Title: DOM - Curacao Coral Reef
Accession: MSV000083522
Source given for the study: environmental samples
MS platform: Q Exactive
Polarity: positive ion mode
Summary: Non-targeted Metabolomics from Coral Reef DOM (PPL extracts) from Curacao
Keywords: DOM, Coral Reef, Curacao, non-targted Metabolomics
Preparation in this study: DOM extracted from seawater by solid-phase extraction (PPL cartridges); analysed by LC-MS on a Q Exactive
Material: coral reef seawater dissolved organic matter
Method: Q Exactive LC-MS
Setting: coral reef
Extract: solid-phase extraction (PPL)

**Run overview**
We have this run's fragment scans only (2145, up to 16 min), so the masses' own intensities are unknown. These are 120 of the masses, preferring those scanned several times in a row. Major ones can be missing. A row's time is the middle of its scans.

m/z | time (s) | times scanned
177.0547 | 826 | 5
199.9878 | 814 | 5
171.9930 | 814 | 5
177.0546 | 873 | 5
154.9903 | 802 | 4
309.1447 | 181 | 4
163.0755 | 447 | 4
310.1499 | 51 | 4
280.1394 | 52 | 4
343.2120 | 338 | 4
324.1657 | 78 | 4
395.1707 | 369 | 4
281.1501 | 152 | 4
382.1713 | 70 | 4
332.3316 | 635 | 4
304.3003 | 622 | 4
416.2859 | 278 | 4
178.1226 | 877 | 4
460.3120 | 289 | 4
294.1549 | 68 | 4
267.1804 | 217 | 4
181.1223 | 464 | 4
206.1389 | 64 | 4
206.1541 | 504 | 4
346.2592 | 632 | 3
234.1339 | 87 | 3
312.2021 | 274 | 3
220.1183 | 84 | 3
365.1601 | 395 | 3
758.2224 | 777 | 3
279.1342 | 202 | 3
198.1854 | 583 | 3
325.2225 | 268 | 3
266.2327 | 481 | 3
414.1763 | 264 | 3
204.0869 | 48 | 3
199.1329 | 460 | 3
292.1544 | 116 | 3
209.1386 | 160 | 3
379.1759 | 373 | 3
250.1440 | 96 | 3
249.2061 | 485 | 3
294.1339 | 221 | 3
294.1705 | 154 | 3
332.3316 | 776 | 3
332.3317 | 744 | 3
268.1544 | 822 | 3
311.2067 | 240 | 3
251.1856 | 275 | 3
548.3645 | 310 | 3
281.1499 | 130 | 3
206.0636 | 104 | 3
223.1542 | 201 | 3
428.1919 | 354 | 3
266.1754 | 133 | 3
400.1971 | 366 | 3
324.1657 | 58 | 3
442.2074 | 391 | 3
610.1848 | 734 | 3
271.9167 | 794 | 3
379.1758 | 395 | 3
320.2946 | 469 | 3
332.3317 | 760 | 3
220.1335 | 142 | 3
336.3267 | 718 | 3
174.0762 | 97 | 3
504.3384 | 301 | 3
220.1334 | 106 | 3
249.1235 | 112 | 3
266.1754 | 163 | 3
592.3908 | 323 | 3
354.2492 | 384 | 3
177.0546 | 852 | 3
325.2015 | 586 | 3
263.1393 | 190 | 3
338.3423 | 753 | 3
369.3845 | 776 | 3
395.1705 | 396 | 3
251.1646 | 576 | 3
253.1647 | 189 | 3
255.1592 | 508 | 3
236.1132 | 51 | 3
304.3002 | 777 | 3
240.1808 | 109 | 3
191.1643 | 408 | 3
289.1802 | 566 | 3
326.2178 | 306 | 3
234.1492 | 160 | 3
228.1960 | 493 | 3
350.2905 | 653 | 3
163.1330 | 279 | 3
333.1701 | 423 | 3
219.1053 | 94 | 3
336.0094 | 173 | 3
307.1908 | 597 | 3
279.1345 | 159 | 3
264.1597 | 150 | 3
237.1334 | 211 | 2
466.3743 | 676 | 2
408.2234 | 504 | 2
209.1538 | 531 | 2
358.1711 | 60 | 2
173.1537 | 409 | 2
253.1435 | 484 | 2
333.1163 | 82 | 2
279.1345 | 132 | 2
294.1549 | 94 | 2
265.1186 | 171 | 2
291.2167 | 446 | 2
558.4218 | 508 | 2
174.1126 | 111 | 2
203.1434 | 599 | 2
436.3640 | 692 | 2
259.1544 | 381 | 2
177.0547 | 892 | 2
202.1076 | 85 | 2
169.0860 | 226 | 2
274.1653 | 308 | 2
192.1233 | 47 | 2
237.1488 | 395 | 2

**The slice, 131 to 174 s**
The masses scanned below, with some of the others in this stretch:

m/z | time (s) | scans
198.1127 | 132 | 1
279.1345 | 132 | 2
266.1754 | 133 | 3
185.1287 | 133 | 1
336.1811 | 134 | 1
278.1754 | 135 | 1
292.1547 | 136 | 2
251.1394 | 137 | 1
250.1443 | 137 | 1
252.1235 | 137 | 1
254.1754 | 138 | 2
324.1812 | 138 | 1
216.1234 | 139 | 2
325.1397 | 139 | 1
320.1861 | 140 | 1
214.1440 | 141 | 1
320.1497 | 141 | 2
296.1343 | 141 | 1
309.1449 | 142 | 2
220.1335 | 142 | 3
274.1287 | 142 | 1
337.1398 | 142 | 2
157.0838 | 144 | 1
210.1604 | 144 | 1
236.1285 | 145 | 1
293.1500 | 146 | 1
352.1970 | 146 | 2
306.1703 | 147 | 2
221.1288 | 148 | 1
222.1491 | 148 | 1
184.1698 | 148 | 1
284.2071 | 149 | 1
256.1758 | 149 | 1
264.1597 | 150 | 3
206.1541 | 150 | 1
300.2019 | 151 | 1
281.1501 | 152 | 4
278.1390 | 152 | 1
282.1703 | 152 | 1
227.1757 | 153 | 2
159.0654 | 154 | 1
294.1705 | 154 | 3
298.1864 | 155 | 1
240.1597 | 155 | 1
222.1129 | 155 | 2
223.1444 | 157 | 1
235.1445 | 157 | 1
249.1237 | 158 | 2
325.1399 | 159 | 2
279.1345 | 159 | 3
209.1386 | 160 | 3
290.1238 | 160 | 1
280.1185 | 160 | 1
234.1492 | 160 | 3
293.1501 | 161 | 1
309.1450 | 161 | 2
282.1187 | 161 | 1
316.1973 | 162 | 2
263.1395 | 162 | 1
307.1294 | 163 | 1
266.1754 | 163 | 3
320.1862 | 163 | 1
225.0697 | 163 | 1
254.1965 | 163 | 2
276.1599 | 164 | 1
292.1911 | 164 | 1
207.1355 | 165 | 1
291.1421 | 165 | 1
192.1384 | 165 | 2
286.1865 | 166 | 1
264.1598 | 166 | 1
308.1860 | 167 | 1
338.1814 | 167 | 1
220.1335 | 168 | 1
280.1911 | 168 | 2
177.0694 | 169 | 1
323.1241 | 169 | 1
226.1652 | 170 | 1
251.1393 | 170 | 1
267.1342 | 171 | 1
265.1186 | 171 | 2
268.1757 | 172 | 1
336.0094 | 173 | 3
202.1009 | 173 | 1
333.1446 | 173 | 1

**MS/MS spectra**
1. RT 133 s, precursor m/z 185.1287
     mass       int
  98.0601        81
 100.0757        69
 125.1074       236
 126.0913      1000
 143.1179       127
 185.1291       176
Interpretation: Assigned product ions: 143.1179 C7H15N2O+, 126.0913 C7H12NO+, 125.1074 C7H13N2+, 98.0601 C5H8NO+. Composition C9H17N2O2+; not identified further. Class: Pyrrolidines.

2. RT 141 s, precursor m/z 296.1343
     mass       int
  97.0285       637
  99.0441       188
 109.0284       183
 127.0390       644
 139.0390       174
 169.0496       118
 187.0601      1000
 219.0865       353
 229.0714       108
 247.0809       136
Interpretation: Assigned ions: 219.0865 C9H15O6+, 187.0601 C8H11O5+, 127.0390 C6H7O3+, 97.0285 C5H5O2+. Likely formula C11H18O8 ([M+NH4]+, ion C11H22NO8+).

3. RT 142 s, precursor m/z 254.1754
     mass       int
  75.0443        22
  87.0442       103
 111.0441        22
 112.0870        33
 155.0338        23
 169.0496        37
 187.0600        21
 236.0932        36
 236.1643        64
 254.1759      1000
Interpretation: Peaks explained: 236.1643 C14H22NO2+, 111.0441 C6H7O2+, 87.0442 C4H7O2+. Composition C14H24NO3+; not identified further.

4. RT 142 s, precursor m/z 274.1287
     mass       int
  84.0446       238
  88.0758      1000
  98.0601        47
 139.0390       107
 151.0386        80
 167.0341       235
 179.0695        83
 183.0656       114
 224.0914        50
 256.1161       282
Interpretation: Peaks explained: 183.0656 C9H11O4+, 88.0758 C4H10NO+, 84.0446 C4H6NO+. Composition C12H20NO6+; not identified further.

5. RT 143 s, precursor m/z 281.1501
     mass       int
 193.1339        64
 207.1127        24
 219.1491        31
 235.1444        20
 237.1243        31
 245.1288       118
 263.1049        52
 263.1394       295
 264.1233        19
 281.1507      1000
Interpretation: Fragments: 263.1394 C14H19N2O3+, 245.1288 C14H17N2O2+. Composition C14H21N2O4+; not identified further.

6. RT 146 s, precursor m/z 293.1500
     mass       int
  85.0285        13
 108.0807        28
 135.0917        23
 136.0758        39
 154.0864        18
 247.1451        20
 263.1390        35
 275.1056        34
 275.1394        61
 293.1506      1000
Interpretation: Assigned ions: 275.1394 C15H19N2O3+, 263.1390 C14H19N2O3+, 136.0758 C8H10NO+, 108.0807 C7H10N+. Composition C15H21N2O4+; not identified further.

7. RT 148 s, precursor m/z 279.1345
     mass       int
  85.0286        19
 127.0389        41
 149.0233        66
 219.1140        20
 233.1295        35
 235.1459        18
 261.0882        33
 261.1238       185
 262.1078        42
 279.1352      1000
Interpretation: Fragments: 261.1238 C14H17N2O3+, 149.0233 C8H5O3+. Composition C14H19N2O4+; not identified further.

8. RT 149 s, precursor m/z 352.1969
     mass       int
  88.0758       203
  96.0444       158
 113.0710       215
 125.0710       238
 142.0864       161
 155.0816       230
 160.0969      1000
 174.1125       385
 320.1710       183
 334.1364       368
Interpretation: Fragment formulas: 320.1710 C14H26NO7+, 174.1125 C8H16NO3+, 160.0969 C7H14NO3+, 142.0864 C7H12NO2+, 96.0444 C5H6NO+, 88.0758 C4H10NO+. Likely formula C15H29NO8 ([M+H]+, ion C15H30NO8+). Class: Organooxygen compounds.

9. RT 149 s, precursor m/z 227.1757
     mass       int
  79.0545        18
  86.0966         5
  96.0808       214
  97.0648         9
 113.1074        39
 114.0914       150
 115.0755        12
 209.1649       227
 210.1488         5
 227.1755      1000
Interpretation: Assigned product ions: 209.1649 C12H21N2O+, 114.0914 C6H12NO+, 96.0808 C6H10N+. Composition C12H23N2O2+; not identified further.

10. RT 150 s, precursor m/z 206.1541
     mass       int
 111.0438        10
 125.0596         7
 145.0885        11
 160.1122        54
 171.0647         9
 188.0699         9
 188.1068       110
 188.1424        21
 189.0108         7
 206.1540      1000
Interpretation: Composition C13H20NO+; not identified further.

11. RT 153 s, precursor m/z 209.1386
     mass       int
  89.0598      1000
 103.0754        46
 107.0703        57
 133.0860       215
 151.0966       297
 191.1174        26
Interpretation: Fragment formulas: 151.0966 C6H15O4+, 133.0860 C6H13O3+, 107.0703 C4H11O3+, 103.0754 C5H11O2+, 89.0598 C4H9O2+. Composition C9H21O5+; not identified further. Class: Organooxygen compounds.

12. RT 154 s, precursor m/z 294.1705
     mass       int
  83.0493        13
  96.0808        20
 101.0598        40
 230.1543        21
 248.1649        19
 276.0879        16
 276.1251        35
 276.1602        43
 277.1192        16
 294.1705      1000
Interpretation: Assigned ions: 276.1602 C16H22NO3+, 230.1543 C15H20NO+, 101.0598 C5H9O2+, 96.0808 C6H10N+. Composition C16H24NO4+; not identified further.

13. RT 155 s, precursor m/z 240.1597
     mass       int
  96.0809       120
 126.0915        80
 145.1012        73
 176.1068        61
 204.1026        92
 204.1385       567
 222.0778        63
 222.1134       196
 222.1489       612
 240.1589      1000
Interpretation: Assigned ions: 222.1489 C13H20NO2+, 204.1385 C13H18NO+, 126.0915 C7H12NO+, 96.0809 C6H10N+. Likely formula C13H21NO3 ([M+H]+, ion C13H22NO3+).

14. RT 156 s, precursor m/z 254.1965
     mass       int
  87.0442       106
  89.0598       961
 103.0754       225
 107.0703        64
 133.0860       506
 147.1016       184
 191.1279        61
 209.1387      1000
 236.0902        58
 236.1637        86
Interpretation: Fragment formulas: 209.1387 C9H21O5+, 89.0598 C4H9O2+. Likely formula C11H24O5 ([M+NH4]+, ion C11H28NO5+).

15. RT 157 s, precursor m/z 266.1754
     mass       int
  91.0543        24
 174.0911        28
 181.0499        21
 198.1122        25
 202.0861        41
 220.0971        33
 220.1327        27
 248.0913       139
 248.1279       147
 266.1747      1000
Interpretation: Fragments: 220.1327 C13H18NO2+, 198.1122 C10H16NO3+. Likely formula C15H23NO3 ([M+H]+, ion C15H24NO3+).

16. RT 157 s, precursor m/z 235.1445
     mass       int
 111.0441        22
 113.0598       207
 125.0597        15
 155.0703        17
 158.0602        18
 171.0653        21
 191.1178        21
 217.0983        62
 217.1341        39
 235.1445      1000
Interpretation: Fragments: 217.1341 C13H17N2O+, 113.0598 C6H9O2+. Composition C13H19N2O2+; not identified further.

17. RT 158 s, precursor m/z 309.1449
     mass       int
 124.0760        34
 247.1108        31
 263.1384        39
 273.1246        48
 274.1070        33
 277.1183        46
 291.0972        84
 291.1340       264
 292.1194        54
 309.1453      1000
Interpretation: Fragments: 291.1340 C15H19N2O4+, 277.1183 C14H17N2O4+, 263.1384 C14H19N2O3+. Composition C15H21N2O5+; not identified further.

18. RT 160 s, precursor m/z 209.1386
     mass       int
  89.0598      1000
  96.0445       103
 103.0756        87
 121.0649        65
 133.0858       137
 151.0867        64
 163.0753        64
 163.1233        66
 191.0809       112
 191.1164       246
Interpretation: Fragments: 133.0858 C6H13O3+, 89.0598 C4H9O2+. Likely formula C9H20O5 ([M+H]+, ion C9H21O5+).

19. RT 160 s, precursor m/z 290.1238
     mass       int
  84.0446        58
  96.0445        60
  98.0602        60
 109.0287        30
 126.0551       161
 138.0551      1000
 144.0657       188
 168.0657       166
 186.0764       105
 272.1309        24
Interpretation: Composition C12H20NO7+; not identified further. Class: Organooxygen compounds.

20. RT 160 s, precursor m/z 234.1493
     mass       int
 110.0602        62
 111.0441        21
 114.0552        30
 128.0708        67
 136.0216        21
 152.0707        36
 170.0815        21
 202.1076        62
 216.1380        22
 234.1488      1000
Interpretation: Peaks explained: 152.0707 C8H10NO2+, 128.0708 C6H10NO2+, 114.0552 C5H8NO2+, 110.0602 C6H8NO+. Composition C14H20NO2+; not identified further.

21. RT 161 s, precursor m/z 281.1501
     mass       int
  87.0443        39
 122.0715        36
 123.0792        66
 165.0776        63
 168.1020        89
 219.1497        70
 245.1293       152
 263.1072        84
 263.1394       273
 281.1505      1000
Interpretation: Fragments: 263.1394 C14H19N2O3+, 245.1293 C14H17N2O2+, 168.1020 C9H14NO2+. Composition C14H21N2O4+; not identified further.

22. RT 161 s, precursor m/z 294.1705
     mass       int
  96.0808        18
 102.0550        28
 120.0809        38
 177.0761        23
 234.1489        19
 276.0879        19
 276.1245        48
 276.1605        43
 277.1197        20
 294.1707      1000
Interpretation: Fragment formulas: 276.1605 C16H22NO3+, 234.1489 C14H20NO2+, 120.0809 C8H10N+, 102.0550 C4H8NO2+, 96.0808 C6H10N+. Composition C16H24NO4+; not identified further.

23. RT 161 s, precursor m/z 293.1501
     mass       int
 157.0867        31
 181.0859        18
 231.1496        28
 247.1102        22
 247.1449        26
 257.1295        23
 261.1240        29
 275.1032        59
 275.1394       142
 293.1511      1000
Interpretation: Composition C15H21N2O4+; not identified further.
Structure candidates for C15H20N2O4 [M+H]+, most likely first: Bripiodionen, CC(C)C1OC(=C2C(=O)C(CC(N)=O)N=C2O)C=CC1C: 6%; CC12C(=O)N3CCCN4C(=O)C1(C)C1(C)C4(O)OC3C21C: 4%; something else: 90%

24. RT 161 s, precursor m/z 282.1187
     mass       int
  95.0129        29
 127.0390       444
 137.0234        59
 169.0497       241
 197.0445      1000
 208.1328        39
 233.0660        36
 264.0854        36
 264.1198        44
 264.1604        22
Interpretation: Fragment formulas: 197.0445 C9H9O5+, 169.0497 C8H9O4+, 127.0390 C6H7O3+. Likely formula C10H16O8 ([M+NH4]+, ion C10H20NO8+).

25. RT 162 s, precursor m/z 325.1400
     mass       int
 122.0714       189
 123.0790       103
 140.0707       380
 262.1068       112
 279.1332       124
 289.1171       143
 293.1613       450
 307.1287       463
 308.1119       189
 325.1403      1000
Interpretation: Assigned product ions: 307.1287 C15H19N2O5+, 279.1332 C14H19N2O4+, 262.1068 C14H16NO4+, 140.0707 C7H10NO2+. Composition C15H21N2O6+; not identified further.

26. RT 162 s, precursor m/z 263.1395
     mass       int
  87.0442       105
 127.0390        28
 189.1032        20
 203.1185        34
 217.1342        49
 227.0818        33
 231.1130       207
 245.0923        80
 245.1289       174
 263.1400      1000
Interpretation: Peaks explained: 245.1289 C14H17N2O2+, 231.1130 C13H15N2O2+. Ion formula probably C14H19N2O3+.

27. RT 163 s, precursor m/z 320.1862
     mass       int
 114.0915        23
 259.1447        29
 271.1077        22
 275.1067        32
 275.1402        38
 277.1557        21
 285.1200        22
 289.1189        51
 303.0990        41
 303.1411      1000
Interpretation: Ion formula probably C18H26NO4+. A better scan would help confirm this. Much of the strong signal is not assigned to this ion.

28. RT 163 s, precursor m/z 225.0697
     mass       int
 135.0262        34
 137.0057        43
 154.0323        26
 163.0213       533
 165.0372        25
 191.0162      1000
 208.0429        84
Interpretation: Ion formula probably C10H13N2O2S+. Much of the strong signal is not assigned to this ion.

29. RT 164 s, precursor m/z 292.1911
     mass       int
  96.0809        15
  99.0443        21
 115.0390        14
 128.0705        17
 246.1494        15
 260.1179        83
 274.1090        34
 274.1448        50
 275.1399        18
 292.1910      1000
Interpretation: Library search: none. No formula scored well. Precursor loses C2H6O to 246.1494. Small ions: 128.0705 C6H10NO2+, 115.0390 C5H7O3+, 99.0443 C5H7O2+, 96.0809 C6H10N+.

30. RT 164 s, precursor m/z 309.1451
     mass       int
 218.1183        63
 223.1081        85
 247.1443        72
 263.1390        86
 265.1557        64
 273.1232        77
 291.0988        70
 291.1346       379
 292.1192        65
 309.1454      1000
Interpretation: Fragment formulas: 291.1346 C15H19N2O4+, 263.1390 C14H19N2O3+. Composition C15H21N2O5+; not identified further.

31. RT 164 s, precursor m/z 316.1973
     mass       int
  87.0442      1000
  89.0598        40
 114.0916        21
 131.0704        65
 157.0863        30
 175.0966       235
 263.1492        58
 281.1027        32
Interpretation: Assigned ions: 263.1492 C12H23O6+, 131.0704 C6H11O3+, 87.0442 C4H7O2+. Ion formula probably C12H30NO8+.

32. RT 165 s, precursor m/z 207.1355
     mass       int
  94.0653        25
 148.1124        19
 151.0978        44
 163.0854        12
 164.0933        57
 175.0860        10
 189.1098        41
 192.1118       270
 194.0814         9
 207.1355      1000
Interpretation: Assigned ions: 164.0933 C7H10N5+, 151.0978 C7H11N4+, 94.0653 C6H8N+. Ion formula probably C9H15N6+.

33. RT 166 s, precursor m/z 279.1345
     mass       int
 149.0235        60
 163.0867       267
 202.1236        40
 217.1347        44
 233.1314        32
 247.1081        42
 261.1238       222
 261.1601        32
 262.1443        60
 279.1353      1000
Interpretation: Fragments: 261.1238 C14H17N2O3+, 247.1081 C13H15N2O3+, 163.0867 C9H11N2O+, 149.0235 C8H5O3+. Composition C14H19N2O4+; not identified further.

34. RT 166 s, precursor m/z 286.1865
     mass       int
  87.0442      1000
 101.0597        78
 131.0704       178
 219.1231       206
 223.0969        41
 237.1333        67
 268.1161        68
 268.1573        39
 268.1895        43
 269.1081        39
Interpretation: Assigned ions: 219.1231 C10H19O5+, 131.0704 C6H11O3+, 87.0442 C4H7O2+. Ion formula probably C11H28NO7+.
Structure candidates for C11H24O7 [M+NH4]+, most likely first: COC(O)COCCOCCOCCOCCO: 14%; something else: 86%

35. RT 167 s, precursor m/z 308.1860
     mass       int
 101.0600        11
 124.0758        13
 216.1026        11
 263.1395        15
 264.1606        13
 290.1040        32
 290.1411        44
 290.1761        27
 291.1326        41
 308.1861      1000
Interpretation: Ion formula probably C17H26NO4+. A better scan would help confirm this.

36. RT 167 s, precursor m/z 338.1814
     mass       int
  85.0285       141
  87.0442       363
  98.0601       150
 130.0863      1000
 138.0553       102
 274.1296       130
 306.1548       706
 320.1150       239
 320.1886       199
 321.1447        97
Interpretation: Likely formula C14H27NO8 ([M+H]+, ion C14H28NO8+). A better scan would help confirm this.

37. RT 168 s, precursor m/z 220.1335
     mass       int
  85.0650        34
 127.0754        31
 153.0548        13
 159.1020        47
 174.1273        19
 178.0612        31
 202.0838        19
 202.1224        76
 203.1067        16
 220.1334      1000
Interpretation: Peaks explained: 202.1224 C13H16NO+, 127.0754 C7H11O2+, 85.0650 C5H9O+. Composition C13H18NO2+; not identified further.

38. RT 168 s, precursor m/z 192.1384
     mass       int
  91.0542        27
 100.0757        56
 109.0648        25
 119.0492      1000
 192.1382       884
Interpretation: Assigned product ions: 119.0492 C8H7O+, 100.0757 C5H10NO+. Composition C12H18NO+; not identified further. Class: Benzene and substituted derivatives.

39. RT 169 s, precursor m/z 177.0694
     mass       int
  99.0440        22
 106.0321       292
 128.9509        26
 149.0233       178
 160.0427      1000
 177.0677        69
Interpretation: Fragments: 160.0427 C6H10NO2S+, 106.0321 C3H8NOS+. Likely formula C6H12N2O2S ([M+H]+, ion C6H13N2O2S+). Class: Carboxylic acids and derivatives.

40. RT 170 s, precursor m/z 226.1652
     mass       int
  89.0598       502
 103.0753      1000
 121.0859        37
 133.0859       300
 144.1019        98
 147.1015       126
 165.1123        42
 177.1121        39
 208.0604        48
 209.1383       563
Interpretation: Fragments: 209.1383 C9H21O5+, 165.1123 C7H17O4+, 147.1015 C7H15O3+, 133.0859 C6H13O3+, 103.0753 C5H11O2+, 89.0598 C4H9O2+. [M+NH4]+ of C9H20O5, probably COCCOCCOCCOCCO. Class: Organooxygen compounds.
Structure candidates for C9H20O5 [M+NH4]+, most likely first: COCCOCCOCCOCCO: 81%; something else: 19%

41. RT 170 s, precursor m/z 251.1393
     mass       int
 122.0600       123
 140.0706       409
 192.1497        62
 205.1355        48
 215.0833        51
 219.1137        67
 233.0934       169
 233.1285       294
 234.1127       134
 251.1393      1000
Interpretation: Peaks explained: 234.1127 C13H16NO3+, 233.1285 C13H17N2O2+, 140.0706 C7H10NO2+, 122.0600 C7H8NO+. Likely formula C13H18N2O3 ([M+H]+, ion C13H19N2O3+).
Structure candidates for C13H18N2O3 [M+H]+, most likely first: Cladosin C (major tautomer), CC(C)=C1NC(=O)C(C(=N)C=CCC(C)O)=C1O: 14%; something else: 86%

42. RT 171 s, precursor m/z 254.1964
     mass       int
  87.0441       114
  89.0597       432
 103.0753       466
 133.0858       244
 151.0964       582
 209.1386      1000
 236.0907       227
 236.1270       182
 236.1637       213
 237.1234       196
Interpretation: Fragments: 209.1386 C9H21O5+, 151.0964 C6H15O4+, 133.0858 C6H13O3+, 103.0753 C5H11O2+, 89.0597 C4H9O2+, 87.0441 C4H7O2+. Likely formula C11H24O5 ([M+NH4]+, ion C11H28NO5+).

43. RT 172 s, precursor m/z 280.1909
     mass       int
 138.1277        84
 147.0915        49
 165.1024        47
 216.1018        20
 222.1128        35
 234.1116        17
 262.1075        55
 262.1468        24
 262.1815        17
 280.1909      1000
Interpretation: Assigned ions: 222.1128 C12H16NO3+, 138.1277 C9H16N+. Ion formula probably C16H26NO3+.

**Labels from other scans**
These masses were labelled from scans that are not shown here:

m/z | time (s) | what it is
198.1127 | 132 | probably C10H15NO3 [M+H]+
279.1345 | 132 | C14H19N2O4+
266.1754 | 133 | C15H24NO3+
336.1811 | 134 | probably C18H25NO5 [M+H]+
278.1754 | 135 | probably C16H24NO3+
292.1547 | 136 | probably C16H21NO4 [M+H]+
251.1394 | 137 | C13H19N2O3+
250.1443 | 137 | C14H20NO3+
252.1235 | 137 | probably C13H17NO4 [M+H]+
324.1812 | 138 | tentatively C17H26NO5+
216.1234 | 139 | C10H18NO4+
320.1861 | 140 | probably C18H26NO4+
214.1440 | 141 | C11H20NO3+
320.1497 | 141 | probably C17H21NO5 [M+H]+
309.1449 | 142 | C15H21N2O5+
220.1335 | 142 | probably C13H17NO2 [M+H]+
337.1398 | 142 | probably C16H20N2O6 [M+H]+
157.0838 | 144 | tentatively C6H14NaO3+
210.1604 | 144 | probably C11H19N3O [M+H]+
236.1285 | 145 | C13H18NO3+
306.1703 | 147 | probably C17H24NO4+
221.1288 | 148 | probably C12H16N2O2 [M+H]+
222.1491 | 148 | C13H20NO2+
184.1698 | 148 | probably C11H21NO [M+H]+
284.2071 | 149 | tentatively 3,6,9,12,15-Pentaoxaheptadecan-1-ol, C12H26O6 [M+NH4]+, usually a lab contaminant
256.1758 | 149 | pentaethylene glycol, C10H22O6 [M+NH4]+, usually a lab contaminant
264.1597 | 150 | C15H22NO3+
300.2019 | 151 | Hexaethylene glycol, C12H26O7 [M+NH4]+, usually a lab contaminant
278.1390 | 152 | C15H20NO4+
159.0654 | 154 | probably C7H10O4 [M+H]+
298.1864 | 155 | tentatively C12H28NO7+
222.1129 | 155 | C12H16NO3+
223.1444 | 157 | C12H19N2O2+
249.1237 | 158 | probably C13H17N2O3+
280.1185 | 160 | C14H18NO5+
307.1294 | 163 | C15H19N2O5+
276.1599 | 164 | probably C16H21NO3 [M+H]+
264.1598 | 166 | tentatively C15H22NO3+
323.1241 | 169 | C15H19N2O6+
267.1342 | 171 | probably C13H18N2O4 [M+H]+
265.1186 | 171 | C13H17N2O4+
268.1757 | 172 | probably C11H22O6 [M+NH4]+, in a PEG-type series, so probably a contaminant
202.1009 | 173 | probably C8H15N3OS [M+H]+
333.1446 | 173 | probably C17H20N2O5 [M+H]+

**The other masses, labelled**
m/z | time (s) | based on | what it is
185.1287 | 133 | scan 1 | C9H17N2O2+
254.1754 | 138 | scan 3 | C14H24NO3+
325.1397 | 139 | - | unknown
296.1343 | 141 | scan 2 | probably C11H18O8 [M+NH4]+
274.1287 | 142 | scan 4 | C12H20NO6+
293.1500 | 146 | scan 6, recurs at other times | C15H21N2O4+ (perhaps background, or a peak's tail)
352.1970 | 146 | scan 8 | probably C15H29NO8 [M+H]+
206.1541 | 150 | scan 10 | probably C13H20NO+
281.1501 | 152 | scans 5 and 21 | C14H21N2O4+
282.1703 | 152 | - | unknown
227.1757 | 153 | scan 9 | C12H23N2O2+
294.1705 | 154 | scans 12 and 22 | C16H24NO4+
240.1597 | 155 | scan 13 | probably C13H21NO3 [M+H]+
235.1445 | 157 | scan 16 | C13H19N2O2+
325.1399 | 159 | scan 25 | C15H21N2O6+
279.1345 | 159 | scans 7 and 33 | C14H19N2O4+
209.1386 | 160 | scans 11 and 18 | probably C9H20O5 [M+H]+, in a PEG-type series, so probably a contaminant
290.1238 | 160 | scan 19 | C12H20NO7+
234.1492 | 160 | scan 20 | C14H20NO2+
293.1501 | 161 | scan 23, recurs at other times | C15H21N2O4+ (perhaps background, or a peak's tail)
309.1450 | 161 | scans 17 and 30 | C15H21N2O5+
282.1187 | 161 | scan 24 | probably C10H16O8 [M+NH4]+
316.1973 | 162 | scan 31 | tentatively C12H30NO8+
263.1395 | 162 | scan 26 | tentatively C14H19N2O3+
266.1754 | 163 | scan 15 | probably C15H23NO3 [M+H]+
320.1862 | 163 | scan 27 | tentatively C18H26NO4+ (the spectrum may be mixed)
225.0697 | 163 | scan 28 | tentatively C10H13N2O2S+ (the spectrum may be mixed)
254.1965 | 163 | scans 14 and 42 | probably C11H24O5 [M+NH4]+
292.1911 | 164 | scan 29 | unknown
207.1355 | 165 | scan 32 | tentatively C9H15N6+
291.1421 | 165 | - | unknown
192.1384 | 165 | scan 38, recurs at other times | C12H18NO+ (perhaps background, or a peak's tail)
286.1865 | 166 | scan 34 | tentatively C11H28NO7+
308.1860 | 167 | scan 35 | tentatively C17H26NO4+
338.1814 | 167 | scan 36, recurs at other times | probably C14H27NO8 [M+H]+ (perhaps background, or a peak's tail)
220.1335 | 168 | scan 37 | C13H18NO2+
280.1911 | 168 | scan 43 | tentatively C16H26NO3+
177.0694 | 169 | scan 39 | probably C6H12N2O2S [M+H]+
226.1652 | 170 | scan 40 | likely COCCOCCOCCOCCO, C9H20O5 [M+NH4]+, usually a lab contaminant
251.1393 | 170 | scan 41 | probably C13H18N2O3 [M+H]+
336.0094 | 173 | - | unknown